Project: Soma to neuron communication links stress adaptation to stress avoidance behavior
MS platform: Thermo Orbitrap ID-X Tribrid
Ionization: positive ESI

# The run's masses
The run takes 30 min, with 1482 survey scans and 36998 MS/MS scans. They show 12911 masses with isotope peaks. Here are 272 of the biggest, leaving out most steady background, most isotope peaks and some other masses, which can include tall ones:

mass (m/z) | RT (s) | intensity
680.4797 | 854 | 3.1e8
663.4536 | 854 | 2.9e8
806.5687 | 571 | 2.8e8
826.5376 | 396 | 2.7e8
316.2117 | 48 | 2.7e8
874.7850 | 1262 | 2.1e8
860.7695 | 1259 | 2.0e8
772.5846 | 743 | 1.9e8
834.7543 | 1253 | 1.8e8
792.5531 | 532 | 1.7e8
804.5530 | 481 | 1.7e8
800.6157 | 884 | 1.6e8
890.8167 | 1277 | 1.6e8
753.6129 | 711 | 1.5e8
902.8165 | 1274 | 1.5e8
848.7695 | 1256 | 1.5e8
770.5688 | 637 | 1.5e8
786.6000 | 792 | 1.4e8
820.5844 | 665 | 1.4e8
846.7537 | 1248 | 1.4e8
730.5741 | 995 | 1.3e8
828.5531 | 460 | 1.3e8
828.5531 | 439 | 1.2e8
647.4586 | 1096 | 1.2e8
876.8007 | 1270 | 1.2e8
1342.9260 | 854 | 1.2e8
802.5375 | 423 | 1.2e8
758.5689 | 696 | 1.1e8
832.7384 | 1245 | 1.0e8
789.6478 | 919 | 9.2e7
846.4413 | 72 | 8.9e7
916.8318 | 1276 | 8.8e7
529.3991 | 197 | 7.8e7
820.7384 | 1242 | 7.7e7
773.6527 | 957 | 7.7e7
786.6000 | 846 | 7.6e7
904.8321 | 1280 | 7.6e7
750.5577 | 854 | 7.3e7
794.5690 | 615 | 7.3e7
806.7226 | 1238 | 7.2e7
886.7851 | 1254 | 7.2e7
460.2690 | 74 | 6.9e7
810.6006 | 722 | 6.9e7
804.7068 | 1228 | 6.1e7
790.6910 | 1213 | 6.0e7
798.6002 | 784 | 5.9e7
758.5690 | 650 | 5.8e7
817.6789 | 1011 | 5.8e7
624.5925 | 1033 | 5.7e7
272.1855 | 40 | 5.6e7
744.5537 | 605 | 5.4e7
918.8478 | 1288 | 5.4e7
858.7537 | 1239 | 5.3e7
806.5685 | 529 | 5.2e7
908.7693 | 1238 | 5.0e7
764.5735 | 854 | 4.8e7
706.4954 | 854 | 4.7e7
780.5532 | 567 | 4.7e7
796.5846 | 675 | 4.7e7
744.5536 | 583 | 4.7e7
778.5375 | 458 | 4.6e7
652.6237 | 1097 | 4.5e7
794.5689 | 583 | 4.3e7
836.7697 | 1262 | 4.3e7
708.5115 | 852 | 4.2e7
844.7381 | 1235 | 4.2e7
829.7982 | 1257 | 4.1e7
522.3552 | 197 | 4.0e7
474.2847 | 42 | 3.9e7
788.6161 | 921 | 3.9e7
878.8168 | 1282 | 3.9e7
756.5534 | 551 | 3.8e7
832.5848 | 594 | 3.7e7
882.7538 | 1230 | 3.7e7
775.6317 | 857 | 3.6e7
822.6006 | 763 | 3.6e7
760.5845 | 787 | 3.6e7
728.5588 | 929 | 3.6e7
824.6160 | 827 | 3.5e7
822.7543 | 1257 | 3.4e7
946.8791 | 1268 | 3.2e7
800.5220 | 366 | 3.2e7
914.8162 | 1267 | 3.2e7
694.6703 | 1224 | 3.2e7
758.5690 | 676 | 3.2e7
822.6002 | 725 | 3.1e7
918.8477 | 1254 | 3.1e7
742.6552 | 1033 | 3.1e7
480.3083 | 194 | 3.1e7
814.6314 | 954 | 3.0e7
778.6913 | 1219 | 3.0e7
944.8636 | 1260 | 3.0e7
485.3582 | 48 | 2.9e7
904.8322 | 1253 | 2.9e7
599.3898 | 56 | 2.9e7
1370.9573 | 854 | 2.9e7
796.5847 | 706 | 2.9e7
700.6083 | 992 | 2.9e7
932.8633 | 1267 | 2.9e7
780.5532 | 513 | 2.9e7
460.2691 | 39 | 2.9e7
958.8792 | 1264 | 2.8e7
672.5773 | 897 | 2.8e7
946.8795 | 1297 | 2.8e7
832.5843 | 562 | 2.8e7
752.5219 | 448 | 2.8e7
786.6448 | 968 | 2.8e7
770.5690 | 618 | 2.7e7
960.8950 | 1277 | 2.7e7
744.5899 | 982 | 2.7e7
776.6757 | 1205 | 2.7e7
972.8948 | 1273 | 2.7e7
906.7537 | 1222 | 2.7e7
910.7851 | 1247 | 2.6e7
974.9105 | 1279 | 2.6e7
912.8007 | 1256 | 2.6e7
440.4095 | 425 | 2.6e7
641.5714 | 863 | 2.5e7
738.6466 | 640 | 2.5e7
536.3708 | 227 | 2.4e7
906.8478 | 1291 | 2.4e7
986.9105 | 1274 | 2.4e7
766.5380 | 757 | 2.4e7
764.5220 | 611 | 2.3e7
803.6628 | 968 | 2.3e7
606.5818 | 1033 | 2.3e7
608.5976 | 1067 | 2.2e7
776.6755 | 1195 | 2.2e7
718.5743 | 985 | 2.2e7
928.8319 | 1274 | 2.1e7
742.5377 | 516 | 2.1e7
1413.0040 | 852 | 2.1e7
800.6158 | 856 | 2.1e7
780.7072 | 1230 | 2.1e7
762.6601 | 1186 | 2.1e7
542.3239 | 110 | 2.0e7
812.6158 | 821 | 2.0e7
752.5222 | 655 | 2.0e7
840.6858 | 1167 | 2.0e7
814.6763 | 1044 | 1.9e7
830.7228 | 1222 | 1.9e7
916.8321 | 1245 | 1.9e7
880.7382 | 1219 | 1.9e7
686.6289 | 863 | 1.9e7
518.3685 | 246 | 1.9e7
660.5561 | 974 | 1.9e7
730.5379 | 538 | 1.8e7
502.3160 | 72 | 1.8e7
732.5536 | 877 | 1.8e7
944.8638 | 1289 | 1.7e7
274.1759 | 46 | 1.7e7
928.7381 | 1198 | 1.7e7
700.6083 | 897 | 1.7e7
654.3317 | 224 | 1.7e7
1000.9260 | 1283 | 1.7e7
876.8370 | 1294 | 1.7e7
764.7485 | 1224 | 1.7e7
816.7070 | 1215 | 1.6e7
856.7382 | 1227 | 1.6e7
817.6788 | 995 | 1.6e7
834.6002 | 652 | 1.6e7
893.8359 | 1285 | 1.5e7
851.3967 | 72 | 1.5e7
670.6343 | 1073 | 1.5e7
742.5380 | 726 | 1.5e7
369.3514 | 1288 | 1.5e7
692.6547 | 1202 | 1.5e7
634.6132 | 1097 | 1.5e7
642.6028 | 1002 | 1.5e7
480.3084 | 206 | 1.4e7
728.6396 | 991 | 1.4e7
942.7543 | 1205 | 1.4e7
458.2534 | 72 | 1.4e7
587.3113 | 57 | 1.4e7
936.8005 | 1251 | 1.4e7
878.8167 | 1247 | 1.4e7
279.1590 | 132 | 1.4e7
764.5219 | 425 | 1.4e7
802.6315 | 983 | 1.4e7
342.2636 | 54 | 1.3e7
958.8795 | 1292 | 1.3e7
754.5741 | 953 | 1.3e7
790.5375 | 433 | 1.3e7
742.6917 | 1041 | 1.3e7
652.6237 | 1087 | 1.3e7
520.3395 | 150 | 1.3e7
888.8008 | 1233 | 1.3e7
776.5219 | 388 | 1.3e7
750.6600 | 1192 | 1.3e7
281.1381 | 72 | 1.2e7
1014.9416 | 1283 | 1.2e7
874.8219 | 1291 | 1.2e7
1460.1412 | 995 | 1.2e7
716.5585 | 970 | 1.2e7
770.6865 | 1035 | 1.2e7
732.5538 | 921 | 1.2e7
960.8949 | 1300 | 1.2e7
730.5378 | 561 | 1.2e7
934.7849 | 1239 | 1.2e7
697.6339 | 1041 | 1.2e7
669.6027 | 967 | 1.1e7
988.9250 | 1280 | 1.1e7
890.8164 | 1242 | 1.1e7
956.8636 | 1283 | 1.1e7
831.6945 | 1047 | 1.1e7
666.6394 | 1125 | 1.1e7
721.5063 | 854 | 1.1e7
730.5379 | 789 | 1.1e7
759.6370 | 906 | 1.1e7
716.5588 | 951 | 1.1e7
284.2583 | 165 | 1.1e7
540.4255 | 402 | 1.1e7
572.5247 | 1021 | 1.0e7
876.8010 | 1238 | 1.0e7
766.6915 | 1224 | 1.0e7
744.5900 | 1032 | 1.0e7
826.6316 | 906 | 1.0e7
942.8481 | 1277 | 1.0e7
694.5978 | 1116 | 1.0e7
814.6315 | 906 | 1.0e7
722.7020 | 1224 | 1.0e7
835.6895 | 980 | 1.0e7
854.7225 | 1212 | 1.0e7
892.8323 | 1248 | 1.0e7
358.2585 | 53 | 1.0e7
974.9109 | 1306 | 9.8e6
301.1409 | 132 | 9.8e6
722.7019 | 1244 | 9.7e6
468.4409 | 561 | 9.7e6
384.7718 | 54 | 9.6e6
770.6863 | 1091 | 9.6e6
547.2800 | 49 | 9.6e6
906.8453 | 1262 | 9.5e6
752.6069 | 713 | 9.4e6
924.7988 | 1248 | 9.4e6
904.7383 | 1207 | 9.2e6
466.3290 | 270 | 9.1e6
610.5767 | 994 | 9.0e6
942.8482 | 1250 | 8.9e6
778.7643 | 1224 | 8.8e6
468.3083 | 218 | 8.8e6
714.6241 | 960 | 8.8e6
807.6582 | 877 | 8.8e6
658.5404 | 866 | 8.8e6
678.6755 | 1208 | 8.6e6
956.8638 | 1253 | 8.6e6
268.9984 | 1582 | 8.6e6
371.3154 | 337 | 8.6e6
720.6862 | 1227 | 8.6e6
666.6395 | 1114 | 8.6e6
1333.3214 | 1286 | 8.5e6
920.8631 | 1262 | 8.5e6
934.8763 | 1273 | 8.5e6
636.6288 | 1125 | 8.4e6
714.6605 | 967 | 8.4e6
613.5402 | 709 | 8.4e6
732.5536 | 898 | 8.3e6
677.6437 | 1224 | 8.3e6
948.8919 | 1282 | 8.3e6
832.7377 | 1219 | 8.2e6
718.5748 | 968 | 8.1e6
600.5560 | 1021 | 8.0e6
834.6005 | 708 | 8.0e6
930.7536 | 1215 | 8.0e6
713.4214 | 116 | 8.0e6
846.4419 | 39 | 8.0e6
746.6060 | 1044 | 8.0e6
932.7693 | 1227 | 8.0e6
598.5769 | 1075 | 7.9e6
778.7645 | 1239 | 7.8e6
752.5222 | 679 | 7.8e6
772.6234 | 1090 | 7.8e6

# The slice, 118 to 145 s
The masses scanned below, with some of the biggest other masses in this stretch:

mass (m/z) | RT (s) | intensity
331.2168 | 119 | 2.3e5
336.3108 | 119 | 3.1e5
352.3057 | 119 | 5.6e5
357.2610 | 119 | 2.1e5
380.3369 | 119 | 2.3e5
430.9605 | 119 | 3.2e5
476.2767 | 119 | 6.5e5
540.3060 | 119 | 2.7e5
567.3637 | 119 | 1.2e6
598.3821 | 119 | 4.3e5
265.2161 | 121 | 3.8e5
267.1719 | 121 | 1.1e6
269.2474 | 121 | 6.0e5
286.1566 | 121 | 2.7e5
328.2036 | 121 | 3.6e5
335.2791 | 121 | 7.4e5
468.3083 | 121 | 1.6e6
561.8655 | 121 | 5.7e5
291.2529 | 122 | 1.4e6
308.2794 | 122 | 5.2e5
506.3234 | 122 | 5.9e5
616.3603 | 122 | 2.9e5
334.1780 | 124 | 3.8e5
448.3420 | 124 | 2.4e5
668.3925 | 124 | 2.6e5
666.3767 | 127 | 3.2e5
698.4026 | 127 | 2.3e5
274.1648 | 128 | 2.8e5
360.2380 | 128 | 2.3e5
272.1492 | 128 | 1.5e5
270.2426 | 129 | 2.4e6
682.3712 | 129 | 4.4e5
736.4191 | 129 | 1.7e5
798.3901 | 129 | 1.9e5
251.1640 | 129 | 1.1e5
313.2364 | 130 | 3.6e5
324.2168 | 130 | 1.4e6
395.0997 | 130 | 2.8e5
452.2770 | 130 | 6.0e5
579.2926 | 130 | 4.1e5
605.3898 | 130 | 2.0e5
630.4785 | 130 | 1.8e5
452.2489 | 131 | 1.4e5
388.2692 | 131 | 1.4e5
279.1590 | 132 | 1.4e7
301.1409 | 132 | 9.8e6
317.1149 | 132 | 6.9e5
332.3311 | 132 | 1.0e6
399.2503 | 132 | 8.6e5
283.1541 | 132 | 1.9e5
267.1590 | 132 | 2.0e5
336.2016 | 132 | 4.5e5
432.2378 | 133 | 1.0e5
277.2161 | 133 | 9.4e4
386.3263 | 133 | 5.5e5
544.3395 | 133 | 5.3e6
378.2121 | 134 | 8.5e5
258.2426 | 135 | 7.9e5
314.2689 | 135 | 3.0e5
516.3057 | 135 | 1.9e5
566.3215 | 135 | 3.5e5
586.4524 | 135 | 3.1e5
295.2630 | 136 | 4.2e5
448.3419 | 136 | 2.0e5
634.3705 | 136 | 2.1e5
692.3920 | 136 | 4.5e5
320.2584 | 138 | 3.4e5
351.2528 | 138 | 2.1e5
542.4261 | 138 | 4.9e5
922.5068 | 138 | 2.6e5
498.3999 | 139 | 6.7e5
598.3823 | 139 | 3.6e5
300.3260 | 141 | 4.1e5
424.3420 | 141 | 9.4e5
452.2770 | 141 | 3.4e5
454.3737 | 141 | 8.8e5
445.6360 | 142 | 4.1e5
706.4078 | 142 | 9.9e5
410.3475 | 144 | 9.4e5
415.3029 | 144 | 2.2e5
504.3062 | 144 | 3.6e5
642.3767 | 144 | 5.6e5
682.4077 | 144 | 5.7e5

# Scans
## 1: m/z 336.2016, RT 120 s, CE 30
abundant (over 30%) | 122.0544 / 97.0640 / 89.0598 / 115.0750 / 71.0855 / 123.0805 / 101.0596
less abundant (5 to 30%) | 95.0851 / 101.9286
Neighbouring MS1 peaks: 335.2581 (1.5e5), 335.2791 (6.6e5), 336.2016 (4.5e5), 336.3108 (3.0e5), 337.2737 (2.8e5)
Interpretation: Likely formula C15H26O7 ([M+NH4]+, ion C15H30NO7+). A better scan would help confirm this. The spectrum may be mixed.
Peaks:
71.0855 = C5H11+
89.0598 = C4H9O2+
95.0851 = C7H11+
97.0640 = C6H9O+
101.0596 = C5H9O2+
115.0750 = C6H11O2+
123.0805 = C8H11O+

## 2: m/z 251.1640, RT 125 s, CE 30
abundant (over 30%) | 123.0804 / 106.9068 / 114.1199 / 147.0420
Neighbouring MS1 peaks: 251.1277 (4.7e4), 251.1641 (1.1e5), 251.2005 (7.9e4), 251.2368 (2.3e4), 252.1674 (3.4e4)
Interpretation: Ion formula probably C15H23O3+. Some main peaks are unassigned, so the spectrum may be mixed. The spectrum may be mixed.

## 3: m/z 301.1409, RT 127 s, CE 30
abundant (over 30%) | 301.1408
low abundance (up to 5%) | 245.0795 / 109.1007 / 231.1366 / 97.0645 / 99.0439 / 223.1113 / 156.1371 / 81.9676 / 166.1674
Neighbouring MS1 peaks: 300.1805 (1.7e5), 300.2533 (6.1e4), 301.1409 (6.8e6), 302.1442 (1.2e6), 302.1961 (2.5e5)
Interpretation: Ion formula probably C16H22NaO4+.
Peaks:
97.0645 = C6H9O+
99.0439 = C5H7O2+
109.1007 = C8H13+
223.1113 = C16H15O+
231.1366 = C15H19O2+
301.1408 = C16H22NaO4+ precursor

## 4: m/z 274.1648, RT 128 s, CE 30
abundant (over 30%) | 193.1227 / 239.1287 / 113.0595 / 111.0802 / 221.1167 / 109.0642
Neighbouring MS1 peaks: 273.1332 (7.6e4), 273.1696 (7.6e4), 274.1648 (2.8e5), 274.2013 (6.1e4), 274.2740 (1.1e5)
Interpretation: Likely formula C13H20O5 ([M+NH4]+, ion C13H24NO5+).
Peaks:
109.0642 = C7H9O+
111.0802 = C7H11O+
113.0595 = C6H9O2+
193.1227 = C12H17O2+
221.1167 = C13H17O3+

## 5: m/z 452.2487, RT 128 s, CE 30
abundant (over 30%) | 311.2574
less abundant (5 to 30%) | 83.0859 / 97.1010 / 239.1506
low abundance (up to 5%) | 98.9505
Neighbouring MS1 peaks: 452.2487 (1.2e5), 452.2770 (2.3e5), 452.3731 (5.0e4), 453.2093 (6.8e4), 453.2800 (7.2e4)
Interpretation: Tentative formulas, best first: C20H38NO10+ 0.79. Under C20H38NO10+: fragment formulas: 311.2574 C19H35O3+, 97.1010 C7H13+, 83.0859 C6H11+. The spectrum may be mixed.

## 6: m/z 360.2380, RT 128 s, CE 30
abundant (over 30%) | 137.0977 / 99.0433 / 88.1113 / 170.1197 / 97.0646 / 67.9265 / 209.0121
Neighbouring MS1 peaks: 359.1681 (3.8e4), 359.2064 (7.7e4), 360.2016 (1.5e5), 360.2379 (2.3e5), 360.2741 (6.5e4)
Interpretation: Ion formula probably C18H34NO6+. A better scan would help confirm this. Some main peaks are unassigned, so the spectrum may be mixed. The spectrum may be mixed.

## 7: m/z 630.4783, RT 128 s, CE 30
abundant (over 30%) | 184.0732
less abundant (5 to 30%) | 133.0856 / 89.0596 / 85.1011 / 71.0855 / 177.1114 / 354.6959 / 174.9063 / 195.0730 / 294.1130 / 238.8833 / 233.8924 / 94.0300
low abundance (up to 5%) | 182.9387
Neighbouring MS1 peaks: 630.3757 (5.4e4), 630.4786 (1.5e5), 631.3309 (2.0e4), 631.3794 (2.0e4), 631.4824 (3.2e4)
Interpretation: Low-mass fragments fit 133.0856 C6H13O3+, 89.0596 C4H9O2+, 85.1011 C6H13+, 71.0855 C5H11+. Possible markers: 133.0856 (polyethylene glycol unit), 89.0596 (polyethylene glycol unit).

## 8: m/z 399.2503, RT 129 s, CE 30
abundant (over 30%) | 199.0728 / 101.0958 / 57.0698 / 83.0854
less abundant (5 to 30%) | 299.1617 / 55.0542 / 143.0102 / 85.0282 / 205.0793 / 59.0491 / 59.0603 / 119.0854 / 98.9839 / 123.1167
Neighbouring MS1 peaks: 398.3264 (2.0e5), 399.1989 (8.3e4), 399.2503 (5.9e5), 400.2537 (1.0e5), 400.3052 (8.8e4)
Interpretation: Best structure, with high confidence: Tri(butoxyethyl)phosphate, CCCCOCCOP(=O)(OCCOCCCC)OCCOCCCC (C18H39O7P, [M+H]+). Likely class: Organic phosphoric acids and derivatives.
Possible structures for C18H39O7P [M+H]+ (probability):
Tri(butoxyethyl)phosphate, CCCCOCCOP(=O)(OCCOCCCC)OCCOCCCC, p=92%
something else, p=8%
Peaks:
55.0542 = C4H7+
57.0698 = C4H9+ from *CCCC
59.0491 = C3H7O+
83.0854 = C6H11+
85.0282 = C4H5O2+
98.9839 = H4O4P+
101.0958 = C6H13O+ from *CCOCCCC
119.0854 = C9H11+
123.1167 = C9H15+
143.0102 = C2H8O5P+
199.0728 = C6H16O5P+
299.1617 = C12H28O6P+ from *OP(=O)(OCCOCCCC)OCCOCCCC

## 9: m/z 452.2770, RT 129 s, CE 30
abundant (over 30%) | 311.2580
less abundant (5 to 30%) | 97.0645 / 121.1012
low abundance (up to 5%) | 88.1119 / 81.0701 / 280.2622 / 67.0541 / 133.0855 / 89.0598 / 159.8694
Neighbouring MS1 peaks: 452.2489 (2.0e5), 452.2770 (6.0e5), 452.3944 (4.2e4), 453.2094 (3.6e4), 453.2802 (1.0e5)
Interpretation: Fragments are those of a lysophosphatidylethanolamine. Mass fits LPE 16:1, C21H42NO7P, as [M+H]+. The chain is known only by its carbons and double bonds.
Peaks:
81.0701 = C6H9+
88.1119 = C5H14N+
97.0645 = C6H9O+
121.1012 = C9H13+
311.2580 = C19H35O3+

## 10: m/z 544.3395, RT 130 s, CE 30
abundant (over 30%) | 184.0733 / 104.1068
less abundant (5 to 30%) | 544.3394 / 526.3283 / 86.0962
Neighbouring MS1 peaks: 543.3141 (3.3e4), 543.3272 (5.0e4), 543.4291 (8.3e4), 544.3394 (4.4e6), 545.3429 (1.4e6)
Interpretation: LPC 20:4, C28H50NO7P, [M+H]+; lysophosphatidylcholine by its class-specific fragments. Double-bond position and branching are not determined.
Peaks:
86.0962 = C5H12N+
104.1068 = C5H14NO+
184.0733 = C5H15NO4P+
526.3283 = C28H49NO6P+
544.3394 = C28H51NO7P+ precursor

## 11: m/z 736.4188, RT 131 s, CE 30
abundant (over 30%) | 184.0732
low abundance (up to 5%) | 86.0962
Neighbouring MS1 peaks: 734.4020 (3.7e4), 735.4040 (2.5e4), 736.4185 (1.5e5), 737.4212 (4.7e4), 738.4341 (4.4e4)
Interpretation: Tentative formulas, best first: C39H63NO10P+ 0.31.

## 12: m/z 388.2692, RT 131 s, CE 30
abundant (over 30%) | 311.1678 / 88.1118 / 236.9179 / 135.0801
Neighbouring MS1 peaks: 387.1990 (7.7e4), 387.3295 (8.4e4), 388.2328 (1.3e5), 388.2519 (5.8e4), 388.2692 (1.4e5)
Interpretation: Ion formula probably C20H38NO6+. A better scan would help confirm this. The spectrum may be mixed.

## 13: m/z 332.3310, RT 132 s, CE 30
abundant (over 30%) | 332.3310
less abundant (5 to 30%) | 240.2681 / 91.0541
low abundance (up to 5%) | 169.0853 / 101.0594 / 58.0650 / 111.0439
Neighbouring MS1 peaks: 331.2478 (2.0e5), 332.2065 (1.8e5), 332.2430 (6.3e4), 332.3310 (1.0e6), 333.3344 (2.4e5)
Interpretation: Benzyl-dimethyl-tetradecylammonium, CCCCCCCCCCCCCC[N+](C)(C)Cc1ccccc1 or a close isomer (C23H42N, [M]+). Likely class: Benzene and substituted derivatives.
Peaks:
58.0650 = C3H8N+
91.0541 = C7H7+
240.2681 = C16H34N+
332.3310 = C23H42N+ precursor

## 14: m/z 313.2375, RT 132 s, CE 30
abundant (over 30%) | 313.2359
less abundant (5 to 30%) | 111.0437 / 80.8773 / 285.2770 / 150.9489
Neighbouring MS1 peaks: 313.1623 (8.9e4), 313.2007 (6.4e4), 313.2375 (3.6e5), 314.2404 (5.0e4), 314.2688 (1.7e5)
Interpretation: Ion formula probably C18H33O4+. A better scan would help confirm this.

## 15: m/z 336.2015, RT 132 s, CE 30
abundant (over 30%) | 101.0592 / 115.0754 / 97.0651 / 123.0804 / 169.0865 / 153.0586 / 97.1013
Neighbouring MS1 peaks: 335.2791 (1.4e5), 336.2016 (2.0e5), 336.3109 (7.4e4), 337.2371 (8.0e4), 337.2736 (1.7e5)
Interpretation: Likely formula C15H26O7 ([M+NH4]+, ion C15H30NO7+). The spectrum may be mixed.
Peaks:
97.0651 = C6H9O+
97.1013 = C7H13+
101.0592 = C5H9O2+
115.0754 = C6H11O2+
123.0804 = C8H11O+
169.0865 = C9H13O3+

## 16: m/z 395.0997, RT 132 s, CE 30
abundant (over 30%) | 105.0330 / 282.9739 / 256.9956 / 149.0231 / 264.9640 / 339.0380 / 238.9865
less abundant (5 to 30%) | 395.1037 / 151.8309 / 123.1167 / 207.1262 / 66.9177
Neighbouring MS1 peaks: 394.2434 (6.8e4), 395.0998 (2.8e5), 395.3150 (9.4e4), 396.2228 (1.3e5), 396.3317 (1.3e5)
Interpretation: Tentative formulas, best first: C18H20ClN2O6+ 0.27. Low-mass fragments fit 123.1167 C9H15+, 105.0330 C7H5O+. Possible markers: 105.0330 (benzoyl). The spectrum may be mixed.

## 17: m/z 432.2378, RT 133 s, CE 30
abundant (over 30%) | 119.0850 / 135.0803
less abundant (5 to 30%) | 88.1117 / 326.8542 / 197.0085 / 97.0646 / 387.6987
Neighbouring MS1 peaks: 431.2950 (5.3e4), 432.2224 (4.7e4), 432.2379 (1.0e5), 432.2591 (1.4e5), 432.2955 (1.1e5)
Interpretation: Ion formula probably C24H34NO6+. The spectrum may be mixed.
Peaks:
88.1117 = C5H14N+
97.0646 = C6H9O+
119.0850 = C9H11+
135.0803 = C9H11O+
197.0085 = C8H5O6+

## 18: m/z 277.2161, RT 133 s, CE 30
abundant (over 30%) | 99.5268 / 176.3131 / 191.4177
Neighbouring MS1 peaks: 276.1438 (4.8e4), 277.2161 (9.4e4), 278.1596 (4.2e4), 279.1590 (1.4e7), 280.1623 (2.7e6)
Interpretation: The ion is C18H29O2+. Another ion of the same compound would help confirm this. Some main peaks are unassigned, so the spectrum may be mixed. The spectrum may be mixed.

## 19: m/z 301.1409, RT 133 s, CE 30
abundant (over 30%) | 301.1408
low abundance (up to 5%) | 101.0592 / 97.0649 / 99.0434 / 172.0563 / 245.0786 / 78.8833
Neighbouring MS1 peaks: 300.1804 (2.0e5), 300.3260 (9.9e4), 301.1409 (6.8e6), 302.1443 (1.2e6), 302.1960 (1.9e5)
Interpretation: [M+Na]+ of C16H22O4; a weak lead is Dibutyl phthalate, CCCCOC(=O)c1ccccc1C(=O)OCCCC or something close to it.
Possible structures for C16H22O4 [M+Na]+ (probability):
Dibutyl phthalate, CCCCOC(=O)c1ccccc1C(=O)OCCCC, p=30%
Dibutyl terephthalate, CCCCOC(=O)c1ccc(C(=O)OCCCC)cc1, p=4%
something else, p=66%
Peaks:
97.0649 = C6H9O+
99.0434 = C5H7O2+
101.0592 = C5H9O2+
245.0786 = C12H14NaO4+
301.1408 = C16H22NaO4+ precursor

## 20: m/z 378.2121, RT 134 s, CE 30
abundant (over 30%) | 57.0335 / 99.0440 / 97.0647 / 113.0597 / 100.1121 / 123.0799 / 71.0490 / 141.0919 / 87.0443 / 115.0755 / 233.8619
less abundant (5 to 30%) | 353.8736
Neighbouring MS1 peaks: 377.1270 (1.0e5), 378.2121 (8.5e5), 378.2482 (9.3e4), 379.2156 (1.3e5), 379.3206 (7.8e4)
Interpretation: The ion is C17H32NO8+. A better scan would help confirm this.
Peaks:
57.0335 = C3H5O+
71.0490 = C4H7O+
87.0443 = C4H7O2+
97.0647 = C6H9O+
99.0440 = C5H7O2+
113.0597 = C6H9O2+
115.0755 = C6H11O2+
123.0799 = C8H11O+

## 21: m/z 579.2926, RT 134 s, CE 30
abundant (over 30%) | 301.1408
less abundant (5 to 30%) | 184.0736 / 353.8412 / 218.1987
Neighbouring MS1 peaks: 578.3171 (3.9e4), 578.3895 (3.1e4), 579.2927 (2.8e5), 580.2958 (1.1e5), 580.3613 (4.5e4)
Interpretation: Elutes with scan 19, and together they fit one molecule, C16H22O4, as [M+Na]+ there and [2M+Na]+ here. So this ion is probably C32H44NaO8+.
Peaks:
301.1408 = C16H22NaO4+

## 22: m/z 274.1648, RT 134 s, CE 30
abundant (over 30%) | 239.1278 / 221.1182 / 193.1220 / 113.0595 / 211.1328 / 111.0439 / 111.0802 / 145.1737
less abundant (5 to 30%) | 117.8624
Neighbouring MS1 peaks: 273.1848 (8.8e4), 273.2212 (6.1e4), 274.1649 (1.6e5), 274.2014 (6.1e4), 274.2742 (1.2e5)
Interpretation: Likely formula C13H20O5 ([M+NH4]+, ion C13H24NO5+).
Peaks:
111.0439 = C6H7O2+
111.0802 = C7H11O+
113.0595 = C6H9O2+
193.1220 = C12H17O2+
211.1328 = C12H19O3+
239.1278 = C13H19O4+

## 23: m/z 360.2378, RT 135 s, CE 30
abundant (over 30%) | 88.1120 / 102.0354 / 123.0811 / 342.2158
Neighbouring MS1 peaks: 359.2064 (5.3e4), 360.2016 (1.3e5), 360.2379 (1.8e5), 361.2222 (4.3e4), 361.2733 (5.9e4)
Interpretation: Ion formula probably C18H34NO6+. A better scan would help confirm this. The spectrum may be mixed.
Peaks:
88.1120 = C5H14N+
123.0811 = C8H11O+

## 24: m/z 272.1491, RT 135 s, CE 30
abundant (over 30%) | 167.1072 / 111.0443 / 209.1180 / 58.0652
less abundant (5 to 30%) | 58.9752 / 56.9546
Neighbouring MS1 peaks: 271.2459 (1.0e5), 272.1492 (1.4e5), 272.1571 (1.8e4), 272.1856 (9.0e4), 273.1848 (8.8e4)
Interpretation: Ion formula probably C13H22NO5+. A better scan would help confirm this.
Peaks:
111.0443 = C6H7O2+
167.1072 = C10H15O2+

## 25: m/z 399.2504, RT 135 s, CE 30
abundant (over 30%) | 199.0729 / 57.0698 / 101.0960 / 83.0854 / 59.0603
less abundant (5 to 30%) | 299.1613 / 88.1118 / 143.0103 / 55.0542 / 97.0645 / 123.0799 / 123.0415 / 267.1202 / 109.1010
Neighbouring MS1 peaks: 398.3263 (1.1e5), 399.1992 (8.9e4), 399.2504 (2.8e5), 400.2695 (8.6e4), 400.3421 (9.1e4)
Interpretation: [M+H]+ of C18H39O7P; best candidate, uncertain: Tri(butoxyethyl)phosphate, CCCCOCCOP(=O)(OCCOCCCC)OCCOCCCC.
Possible structures for C18H39O7P [M+H]+ (probability):
Tri(butoxyethyl)phosphate, CCCCOCCOP(=O)(OCCOCCCC)OCCOCCCC, p=62%
something else, p=38%
Peaks:
55.0542 = C4H7+
57.0698 = C4H9+
83.0854 = C6H11+
97.0645 = C6H9O+
101.0960 = C6H13O+
109.1010 = C8H13+
123.0799 = C8H11O+
143.0103 = C2H8O5P+
199.0729 = C6H16O5P+
299.1613 = C12H28O6P+

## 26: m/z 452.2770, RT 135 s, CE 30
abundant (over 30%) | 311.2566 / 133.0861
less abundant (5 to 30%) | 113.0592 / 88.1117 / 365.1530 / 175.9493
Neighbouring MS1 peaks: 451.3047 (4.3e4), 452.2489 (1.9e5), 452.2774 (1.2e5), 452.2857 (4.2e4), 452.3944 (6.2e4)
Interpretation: Likely formula C21H42NO7P ([M+H]+, ion C21H43NO7P+). The spectrum may be mixed.
Peaks:
88.1117 = C5H14N+
113.0592 = C6H9O2+
133.0861 = C6H13O3+
311.2566 = C19H35O3+

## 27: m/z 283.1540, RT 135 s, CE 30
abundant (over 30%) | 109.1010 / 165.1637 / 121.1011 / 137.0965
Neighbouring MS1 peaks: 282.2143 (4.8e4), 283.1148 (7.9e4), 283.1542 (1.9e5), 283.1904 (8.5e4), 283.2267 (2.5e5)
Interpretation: The ion is C15H23O5+.
Peaks:
109.1010 = C8H13+
121.1011 = C9H13+
137.0965 = C9H13O+
165.1637 = C12H21+

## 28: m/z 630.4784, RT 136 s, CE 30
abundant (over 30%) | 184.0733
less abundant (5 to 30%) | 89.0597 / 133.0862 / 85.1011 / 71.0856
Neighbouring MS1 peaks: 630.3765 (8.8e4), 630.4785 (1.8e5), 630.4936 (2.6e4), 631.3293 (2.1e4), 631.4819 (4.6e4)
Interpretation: Low-mass fragments fit 89.0597 C4H9O2+, 85.1011 C6H13+, 71.0856 C5H11+. Possible markers: 89.0597 (polyethylene glycol unit).

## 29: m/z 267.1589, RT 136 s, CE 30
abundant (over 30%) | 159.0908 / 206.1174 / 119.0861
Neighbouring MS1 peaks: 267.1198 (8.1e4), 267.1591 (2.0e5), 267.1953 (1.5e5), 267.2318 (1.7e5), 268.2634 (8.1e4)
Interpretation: The ion is C15H23O4+. A better scan would help confirm this. The spectrum may be mixed.

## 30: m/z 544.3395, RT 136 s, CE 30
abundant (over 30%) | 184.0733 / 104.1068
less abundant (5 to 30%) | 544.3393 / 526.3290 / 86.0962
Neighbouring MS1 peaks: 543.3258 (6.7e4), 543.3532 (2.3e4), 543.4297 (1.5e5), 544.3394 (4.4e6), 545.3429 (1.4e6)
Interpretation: LPC 20:4, C28H50NO7P, [M+H]+; lysophosphatidylcholine by its class-specific fragments. The chain is known only by its carbons and double bonds.
Peaks:
86.0962 = C5H12N+
104.1068 = C5H14NO+
184.0733 = C5H15NO4P+
526.3290 = C28H49NO6P+
544.3393 = C28H51NO7P+ precursor

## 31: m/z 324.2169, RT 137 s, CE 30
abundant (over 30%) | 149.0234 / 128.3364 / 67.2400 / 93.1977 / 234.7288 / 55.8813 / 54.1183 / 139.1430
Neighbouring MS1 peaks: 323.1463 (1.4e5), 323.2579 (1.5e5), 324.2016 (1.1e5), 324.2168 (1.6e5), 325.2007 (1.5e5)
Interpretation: Ion formula probably C18H30NO4+. Some main peaks are unassigned, so the spectrum may be mixed. The spectrum may be mixed.

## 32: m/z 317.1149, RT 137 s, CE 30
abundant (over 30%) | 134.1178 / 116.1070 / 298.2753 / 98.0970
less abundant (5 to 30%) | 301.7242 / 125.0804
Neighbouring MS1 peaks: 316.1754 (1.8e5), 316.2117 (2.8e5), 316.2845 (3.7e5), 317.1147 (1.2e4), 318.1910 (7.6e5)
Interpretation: Comes out with scan 19, and together they fit one molecule, C16H22O4, as [M+Na]+ there and [M+K]+ here. The ion is then C16H22KO4+.

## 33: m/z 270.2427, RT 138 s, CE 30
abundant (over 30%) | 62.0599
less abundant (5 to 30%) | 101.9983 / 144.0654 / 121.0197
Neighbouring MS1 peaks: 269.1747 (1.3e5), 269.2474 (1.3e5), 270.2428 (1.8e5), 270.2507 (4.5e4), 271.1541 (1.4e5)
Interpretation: The ion is C16H32NO2+.
Peaks:
62.0599 = C2H8NO+

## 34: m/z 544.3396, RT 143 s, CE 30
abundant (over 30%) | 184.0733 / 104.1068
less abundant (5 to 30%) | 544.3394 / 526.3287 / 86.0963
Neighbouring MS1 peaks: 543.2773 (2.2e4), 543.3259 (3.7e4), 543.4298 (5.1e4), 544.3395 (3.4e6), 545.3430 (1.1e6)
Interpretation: Level 3: LPC 20:4 | C28H50NO7P | [M+H]+. Double-bond position and branching are not determined.
Peaks:
86.0963 = C5H12N+
104.1068 = C5H14NO+
184.0733 = C5H15NO4P+
526.3287 = C28H49NO6P+
544.3394 = C28H51NO7P+ precursor

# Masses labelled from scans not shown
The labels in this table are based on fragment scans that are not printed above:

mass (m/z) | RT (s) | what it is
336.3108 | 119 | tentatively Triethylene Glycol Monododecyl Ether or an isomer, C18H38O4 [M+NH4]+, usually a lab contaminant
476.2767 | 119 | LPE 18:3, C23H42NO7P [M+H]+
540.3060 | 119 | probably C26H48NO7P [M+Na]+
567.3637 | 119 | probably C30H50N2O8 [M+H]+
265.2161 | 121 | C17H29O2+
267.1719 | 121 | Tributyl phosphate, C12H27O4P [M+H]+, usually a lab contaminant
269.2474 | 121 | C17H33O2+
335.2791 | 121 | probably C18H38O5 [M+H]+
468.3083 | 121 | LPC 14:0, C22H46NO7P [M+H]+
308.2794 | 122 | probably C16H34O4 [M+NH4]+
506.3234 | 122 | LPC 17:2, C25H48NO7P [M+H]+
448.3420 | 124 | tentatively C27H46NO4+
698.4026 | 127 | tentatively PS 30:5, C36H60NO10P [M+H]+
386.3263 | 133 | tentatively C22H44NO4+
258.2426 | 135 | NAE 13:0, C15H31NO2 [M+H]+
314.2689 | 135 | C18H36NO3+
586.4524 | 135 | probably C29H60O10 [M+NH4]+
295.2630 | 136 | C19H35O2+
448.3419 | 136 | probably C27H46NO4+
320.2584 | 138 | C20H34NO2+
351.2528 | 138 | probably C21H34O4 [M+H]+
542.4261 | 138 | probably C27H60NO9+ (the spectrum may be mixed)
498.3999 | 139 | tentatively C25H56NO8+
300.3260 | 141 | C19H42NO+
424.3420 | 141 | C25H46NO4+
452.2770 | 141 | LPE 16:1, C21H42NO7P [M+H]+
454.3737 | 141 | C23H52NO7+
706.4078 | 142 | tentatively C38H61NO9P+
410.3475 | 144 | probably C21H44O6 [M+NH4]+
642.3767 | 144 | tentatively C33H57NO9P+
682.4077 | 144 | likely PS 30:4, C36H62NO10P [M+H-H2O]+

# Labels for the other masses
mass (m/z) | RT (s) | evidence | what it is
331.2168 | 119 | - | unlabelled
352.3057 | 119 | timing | probably [M+NH4]+ of the molecule that gives 335.2791 (C18H38O5)
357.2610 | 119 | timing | probably [M+Na]+ of the molecule that gives 335.2791 (C18H38O5)
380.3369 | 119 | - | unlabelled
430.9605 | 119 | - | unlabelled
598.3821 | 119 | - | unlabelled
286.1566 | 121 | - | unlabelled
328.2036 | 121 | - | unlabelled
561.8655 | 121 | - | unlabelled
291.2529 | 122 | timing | probably [M+H]+ of the molecule that gives 308.2794 (C16H34O4)
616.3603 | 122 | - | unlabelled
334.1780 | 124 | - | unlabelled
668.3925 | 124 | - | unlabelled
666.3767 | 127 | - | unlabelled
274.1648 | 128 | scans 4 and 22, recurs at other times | probably C13H20O5 [M+NH4]+ (perhaps background, or a peak's tail)
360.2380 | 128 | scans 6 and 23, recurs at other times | tentatively C18H34NO6+ (the spectrum may be mixed) (perhaps background, or a peak's tail)
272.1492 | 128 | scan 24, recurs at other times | tentatively C13H22NO5+ (perhaps background, or a peak's tail)
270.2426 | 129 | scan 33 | C16H32NO2+
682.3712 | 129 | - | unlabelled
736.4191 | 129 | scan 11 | unlabelled
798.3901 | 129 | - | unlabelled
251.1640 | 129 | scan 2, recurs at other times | tentatively C15H23O3+ (the spectrum may be mixed) (perhaps background, or a peak's tail)
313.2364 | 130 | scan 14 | tentatively C18H33O4+
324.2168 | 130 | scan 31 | tentatively C18H30NO4+ (the spectrum may be mixed)
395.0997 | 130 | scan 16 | unlabelled
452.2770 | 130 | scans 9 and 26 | LPE 16:1, C21H42NO7P [M+H]+
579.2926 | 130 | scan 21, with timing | probably [2M+Na]+ of the molecule that gives 301.1409 (tentatively Dibutyl phthalate or an isomer), usually a lab contaminant
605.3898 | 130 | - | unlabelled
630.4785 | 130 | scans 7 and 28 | unlabelled
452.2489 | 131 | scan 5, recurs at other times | unlabelled (perhaps background, or a peak's tail)
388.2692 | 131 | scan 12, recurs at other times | tentatively C20H38NO6+ (the spectrum may be mixed) (perhaps background, or a peak's tail)
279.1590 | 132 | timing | probably [M+H]+ of the molecule that gives 301.1409 (tentatively Dibutyl phthalate or an isomer), usually a lab contaminant
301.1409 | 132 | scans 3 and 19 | tentatively Dibutyl phthalate or an isomer, C16H22O4 [M+Na]+, usually a lab contaminant
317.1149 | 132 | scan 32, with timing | probably [M+K]+ of the molecule that gives 301.1409 (tentatively Dibutyl phthalate or an isomer), usually a lab contaminant
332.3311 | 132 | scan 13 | Benzyl-dimethyl-tetradecylammonium or an isomer, C23H42N [M]+, usually a lab contaminant
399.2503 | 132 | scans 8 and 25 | Tri(butoxyethyl)phosphate, C18H39O7P [M+H]+, usually a lab contaminant
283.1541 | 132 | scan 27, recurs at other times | C15H23O5+ (perhaps background, or a peak's tail)
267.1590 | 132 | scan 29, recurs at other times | probably C15H23O4+ (the spectrum may be mixed) (perhaps background, or a peak's tail)
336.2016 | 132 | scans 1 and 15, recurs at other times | probably C15H26O7 [M+NH4]+ (the spectrum may be mixed) (perhaps background, or a peak's tail)
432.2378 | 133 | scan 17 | tentatively C24H34NO6+ (the spectrum may be mixed)
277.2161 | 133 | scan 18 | probably C18H29O2+ (the spectrum may be mixed)
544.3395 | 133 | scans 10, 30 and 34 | LPC 20:4, C28H50NO7P [M+H]+
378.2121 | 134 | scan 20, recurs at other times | probably C17H32NO8+ (perhaps background, or a peak's tail)
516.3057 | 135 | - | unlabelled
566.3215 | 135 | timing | probably [M+Na]+ of the molecule that gives 544.3395 (LPC 20:4)
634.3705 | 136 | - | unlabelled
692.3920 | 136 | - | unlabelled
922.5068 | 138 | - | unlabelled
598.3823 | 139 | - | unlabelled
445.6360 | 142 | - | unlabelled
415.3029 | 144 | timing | probably [M+Na]+ of the molecule that gives 410.3475 (C21H44O6)
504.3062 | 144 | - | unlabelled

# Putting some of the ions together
- At 121 s, 3 masses probably come from one molecule, C18H38O5: 335.2791 [M+H]+, 357.2610 [M+Na]+ and 352.3057 [M+NH4]+.
- At 122 s, 2 masses probably come from one molecule, C16H34O4: 308.2794 [M+NH4]+ and 291.2529 [M+H]+.
- At 132 s, 4 masses probably come from one molecule, tentatively Dibutyl phthalate or an isomer (C16H22O4), usually a lab contaminant: 301.1409 [M+Na]+, 279.1590 [M+H]+, 317.1149 [M+K]+ and 579.2926 [2M+Na]+.
- At 133 s, 2 masses probably come from one molecule, LPC 20:4 (C28H50NO7P): 544.3395 [M+H]+ and 566.3215 [M+Na]+.
- At 144 s, 2 masses probably come from one molecule, C21H44O6: 410.3475 [M+NH4]+ and 415.3029 [M+Na]+.